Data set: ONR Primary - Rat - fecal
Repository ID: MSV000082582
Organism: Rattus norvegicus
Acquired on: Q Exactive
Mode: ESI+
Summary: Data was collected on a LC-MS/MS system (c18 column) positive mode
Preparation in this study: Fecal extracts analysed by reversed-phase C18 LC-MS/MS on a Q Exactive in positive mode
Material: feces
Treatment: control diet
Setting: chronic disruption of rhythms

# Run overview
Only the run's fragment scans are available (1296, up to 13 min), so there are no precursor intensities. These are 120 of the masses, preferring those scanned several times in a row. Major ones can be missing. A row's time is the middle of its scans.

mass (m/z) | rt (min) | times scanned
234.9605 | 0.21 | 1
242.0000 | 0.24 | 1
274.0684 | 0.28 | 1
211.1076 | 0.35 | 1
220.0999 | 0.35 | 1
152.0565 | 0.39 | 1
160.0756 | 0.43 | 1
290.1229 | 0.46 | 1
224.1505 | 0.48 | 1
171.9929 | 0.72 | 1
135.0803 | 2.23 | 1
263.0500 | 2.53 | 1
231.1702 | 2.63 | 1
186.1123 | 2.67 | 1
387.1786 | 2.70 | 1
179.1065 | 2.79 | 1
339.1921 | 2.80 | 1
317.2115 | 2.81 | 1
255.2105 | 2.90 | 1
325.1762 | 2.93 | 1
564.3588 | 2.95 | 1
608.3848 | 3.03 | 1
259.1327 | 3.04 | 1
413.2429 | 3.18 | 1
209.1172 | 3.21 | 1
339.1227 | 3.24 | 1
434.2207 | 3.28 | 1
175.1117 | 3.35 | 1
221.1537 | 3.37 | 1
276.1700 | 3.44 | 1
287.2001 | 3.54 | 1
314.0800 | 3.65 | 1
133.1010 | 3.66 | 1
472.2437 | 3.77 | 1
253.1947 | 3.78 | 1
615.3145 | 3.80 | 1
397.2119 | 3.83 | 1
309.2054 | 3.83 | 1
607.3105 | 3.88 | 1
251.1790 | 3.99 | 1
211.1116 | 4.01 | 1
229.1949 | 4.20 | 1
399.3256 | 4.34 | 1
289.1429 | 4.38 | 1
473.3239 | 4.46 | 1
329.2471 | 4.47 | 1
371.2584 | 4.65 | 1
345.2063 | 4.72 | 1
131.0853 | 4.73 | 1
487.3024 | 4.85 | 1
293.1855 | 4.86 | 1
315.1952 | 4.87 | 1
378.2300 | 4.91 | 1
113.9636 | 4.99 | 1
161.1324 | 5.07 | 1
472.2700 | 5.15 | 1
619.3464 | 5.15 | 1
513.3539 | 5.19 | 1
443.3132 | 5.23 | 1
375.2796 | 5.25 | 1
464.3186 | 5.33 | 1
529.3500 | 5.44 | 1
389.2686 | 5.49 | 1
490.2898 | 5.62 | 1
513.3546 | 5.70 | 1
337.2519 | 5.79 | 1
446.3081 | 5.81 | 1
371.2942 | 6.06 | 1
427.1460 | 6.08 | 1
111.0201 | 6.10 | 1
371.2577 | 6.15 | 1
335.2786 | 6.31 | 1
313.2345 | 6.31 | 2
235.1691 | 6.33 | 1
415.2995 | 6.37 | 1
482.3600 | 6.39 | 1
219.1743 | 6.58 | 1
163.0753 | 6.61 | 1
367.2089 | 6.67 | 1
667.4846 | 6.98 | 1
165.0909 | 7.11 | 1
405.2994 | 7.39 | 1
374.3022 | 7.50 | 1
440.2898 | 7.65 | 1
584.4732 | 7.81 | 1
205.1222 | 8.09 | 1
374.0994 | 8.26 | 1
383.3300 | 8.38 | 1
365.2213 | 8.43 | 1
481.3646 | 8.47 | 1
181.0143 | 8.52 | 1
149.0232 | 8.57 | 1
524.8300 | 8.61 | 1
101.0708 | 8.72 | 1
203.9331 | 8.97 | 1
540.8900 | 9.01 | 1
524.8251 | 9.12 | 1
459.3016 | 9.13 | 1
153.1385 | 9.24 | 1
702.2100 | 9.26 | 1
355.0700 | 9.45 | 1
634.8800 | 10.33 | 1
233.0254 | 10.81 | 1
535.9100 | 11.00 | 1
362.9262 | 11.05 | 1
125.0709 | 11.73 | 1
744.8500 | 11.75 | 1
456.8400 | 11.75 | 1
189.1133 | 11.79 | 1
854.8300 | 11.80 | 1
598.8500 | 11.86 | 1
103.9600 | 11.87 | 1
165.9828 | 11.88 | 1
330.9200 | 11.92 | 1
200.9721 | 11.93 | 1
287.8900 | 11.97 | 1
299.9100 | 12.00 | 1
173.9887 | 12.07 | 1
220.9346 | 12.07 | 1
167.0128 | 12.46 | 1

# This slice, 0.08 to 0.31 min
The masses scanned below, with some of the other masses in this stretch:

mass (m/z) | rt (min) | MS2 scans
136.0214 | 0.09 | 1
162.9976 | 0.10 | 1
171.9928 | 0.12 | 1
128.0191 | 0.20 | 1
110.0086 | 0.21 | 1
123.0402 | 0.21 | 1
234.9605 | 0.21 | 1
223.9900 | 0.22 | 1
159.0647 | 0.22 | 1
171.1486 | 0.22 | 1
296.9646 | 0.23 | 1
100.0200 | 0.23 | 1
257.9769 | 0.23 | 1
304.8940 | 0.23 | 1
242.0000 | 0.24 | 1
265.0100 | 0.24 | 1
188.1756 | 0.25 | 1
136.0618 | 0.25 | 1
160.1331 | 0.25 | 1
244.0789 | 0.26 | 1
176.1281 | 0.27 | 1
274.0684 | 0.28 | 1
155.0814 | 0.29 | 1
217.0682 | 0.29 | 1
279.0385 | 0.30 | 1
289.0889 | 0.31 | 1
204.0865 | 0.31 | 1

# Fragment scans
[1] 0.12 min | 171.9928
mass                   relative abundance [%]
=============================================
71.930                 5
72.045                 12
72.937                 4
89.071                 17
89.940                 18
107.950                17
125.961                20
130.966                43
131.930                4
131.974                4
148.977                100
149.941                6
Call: Likely inorganic or metal-containing ion.

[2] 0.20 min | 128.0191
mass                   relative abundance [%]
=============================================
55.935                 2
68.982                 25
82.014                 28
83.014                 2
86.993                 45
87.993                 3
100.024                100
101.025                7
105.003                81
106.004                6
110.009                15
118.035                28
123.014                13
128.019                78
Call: Likely magnesium adduct ion: MgC3H6NO3+.

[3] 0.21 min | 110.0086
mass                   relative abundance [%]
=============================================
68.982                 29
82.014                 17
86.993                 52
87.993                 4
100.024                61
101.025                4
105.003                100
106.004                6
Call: Likely magnesium adduct ion: MgC3H4NO2+.

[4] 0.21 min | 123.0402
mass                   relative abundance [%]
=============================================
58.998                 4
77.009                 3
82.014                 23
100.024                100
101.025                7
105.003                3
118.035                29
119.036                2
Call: Likely magnesium adduct ion: MgC4H7N2O+.

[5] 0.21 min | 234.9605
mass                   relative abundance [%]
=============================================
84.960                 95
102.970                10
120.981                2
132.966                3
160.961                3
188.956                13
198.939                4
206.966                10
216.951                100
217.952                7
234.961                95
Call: Likely inorganic or metal-containing ion.

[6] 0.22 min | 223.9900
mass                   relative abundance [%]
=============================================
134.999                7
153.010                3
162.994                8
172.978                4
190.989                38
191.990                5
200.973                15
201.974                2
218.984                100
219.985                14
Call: Likely metal adduct ion.

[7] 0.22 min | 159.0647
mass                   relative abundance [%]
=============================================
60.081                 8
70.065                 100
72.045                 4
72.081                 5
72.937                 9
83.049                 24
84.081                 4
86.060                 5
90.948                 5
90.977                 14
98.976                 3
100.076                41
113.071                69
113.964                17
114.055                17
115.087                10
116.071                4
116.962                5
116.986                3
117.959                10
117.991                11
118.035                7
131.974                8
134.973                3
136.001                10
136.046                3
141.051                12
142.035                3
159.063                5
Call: Fragments with one fitting formula: 114.055 C5H8NO2+, 113.071 C5H9N2O+, 86.060 C4H8NO+, 83.049 C5H7O+.

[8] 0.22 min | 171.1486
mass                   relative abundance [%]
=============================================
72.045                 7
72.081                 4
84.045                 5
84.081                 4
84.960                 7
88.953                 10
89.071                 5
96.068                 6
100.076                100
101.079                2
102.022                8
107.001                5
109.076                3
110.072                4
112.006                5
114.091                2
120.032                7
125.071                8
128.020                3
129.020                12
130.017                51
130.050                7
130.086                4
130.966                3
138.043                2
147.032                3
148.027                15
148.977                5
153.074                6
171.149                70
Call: Ion formula C9H19N2O+; adduct and structure open. This scan alone may not settle the call.
Peak formulas, by exact mass: 72.045: C3H6NO+; 84.045: C4H6NO+; 84.081: C5H10N+; 89.071: C3H9N2O+; 100.076: C5H10NO+; 171.149: C9H19N2O+ precursor

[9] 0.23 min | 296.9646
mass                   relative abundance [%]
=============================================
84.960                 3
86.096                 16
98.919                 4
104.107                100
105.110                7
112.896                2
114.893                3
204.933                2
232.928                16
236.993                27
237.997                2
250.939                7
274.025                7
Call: Likely inorganic or metal-containing ion. This scan alone may not settle the call.

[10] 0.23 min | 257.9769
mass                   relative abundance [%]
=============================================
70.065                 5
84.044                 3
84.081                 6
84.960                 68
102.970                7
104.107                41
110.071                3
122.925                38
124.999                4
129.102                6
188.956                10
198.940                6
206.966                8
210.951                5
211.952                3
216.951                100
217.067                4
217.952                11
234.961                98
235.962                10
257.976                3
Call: Unassigned.

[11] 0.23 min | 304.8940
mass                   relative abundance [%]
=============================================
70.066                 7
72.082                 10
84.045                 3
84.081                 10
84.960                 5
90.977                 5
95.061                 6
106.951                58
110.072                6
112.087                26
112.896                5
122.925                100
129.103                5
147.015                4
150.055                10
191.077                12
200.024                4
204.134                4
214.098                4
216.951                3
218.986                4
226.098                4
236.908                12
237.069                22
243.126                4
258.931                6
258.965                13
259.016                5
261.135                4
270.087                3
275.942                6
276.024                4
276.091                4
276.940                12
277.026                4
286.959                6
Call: Fragments with one fitting formula: 95.061 C5H7N2+, 84.081 C5H10N+, 70.066 C4H8N+.

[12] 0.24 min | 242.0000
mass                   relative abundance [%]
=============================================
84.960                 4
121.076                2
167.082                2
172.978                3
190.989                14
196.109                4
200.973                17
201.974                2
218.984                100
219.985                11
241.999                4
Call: Likely inorganic or metal-containing ion.

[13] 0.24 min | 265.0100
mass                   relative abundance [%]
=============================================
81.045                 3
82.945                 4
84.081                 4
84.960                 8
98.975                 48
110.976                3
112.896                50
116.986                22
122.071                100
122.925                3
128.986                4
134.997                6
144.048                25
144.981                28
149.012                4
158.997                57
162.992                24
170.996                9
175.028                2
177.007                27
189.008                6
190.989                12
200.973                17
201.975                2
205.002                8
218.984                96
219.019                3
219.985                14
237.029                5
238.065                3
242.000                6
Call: Likely inorganic or metal-containing ion. This scan alone may not settle the call.

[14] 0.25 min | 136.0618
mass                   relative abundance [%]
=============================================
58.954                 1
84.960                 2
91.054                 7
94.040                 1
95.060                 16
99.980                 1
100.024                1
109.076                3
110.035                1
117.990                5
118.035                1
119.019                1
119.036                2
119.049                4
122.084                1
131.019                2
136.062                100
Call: Ion formula C5H6N5+; adduct and structure open.

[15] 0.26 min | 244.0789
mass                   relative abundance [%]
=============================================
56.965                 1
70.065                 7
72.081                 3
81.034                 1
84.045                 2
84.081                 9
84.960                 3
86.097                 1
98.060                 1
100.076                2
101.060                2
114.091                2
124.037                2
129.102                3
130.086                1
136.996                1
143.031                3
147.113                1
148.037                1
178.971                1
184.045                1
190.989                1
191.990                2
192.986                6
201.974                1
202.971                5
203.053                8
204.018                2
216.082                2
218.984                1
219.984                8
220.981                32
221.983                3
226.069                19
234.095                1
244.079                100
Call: Ion C8H15NNaO6+, likely [M+Na]+ of C8H15NO6; structure open.

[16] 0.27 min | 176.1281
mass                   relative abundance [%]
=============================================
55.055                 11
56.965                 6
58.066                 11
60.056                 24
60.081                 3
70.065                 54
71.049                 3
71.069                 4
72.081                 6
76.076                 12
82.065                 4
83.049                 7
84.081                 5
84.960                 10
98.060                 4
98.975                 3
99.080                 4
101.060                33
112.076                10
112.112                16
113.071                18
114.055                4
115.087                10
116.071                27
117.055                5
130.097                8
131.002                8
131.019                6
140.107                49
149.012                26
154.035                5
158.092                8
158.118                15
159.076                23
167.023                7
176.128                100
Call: Tentatively 5-(2-hydroxypropylamino)pentanoic acid, CC(O)CNCCCCC(=O)O (C8H17NO3, [M+H]+).
Peak formulas, by exact mass: 55.055: C4H7+; 58.066: C3H8N+; 60.081: C3H10N+; 70.065: C4H8N+; 71.049: C4H7O+; 72.081: C4H10N+; 76.076: C3H10NO+; 82.065: C5H8N+; 83.049: C5H7O+; 84.081: C5H10N+; 98.060: C5H8NO+; 99.080: C6H11O+; 101.060: C5H9O2+; 112.076: C6H10NO+; 112.112: C7H14N+; 114.055: C5H8NO2+; 116.071: C5H10NO2+; 117.055: C5H9O3+; 140.107: C8H14NO+; 158.118: C8H16NO2+; 176.128: C8H18NO3+ precursor
Candidates for C8H17NO3 [M+H]+, with the chance of each: 60% 5-(2-hydroxypropylamino)pentanoic acid, CC(O)CNCCCCC(=O)O; 9% 5-(3-hydroxypropylamino)pentanoic acid, O=C(O)CCCCNCCCO; 31% other

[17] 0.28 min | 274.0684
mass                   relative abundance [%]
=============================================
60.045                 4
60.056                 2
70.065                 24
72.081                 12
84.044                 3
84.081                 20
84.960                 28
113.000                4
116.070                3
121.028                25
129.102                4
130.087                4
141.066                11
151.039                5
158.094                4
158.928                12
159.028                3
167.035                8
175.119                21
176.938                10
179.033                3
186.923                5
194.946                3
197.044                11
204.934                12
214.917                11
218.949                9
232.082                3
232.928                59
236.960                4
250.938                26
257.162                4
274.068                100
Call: Fragments with one fitting formula: 141.066 C6H9N2O2+, 130.087 C6H12NO2+, 116.070 C5H10NO2+, 84.081 C5H10N+, 72.081 C4H10N+, 70.065 C4H8N+, 60.045 C2H6NO+.

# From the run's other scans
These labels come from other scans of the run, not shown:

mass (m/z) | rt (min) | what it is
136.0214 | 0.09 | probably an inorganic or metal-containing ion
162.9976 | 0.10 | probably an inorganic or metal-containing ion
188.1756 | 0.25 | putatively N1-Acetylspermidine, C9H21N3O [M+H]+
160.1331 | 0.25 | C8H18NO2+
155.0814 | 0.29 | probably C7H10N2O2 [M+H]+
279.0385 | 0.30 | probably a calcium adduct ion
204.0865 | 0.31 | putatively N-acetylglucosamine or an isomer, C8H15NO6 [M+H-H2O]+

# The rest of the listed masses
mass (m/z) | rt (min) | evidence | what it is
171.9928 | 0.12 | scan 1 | probably an inorganic or metal-containing ion
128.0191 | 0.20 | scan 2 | probably a magnesium adduct ion
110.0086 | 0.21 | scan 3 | probably a magnesium adduct ion
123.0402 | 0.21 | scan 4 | probably a magnesium adduct ion
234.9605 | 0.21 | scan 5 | probably an inorganic or metal-containing ion
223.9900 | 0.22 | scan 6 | probably a metal adduct ion
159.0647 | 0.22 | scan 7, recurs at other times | unknown (perhaps background, or a peak's tail)
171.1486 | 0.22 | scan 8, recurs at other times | probably C9H19N2O+ (perhaps background, or a peak's tail)
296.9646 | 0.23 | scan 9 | probably an inorganic or metal-containing ion
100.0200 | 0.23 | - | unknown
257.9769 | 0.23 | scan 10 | unknown
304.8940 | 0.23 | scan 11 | unknown
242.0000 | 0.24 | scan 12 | probably an inorganic or metal-containing ion
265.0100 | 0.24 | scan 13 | probably an inorganic or metal-containing ion
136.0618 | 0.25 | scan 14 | probably C5H6N5+
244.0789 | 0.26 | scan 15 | probably C8H15NO6 [M+Na]+
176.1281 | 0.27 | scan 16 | tentatively 5-(2-hydroxypropylamino)pentanoic acid, C8H17NO3 [M+H]+
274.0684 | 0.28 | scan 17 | unknown
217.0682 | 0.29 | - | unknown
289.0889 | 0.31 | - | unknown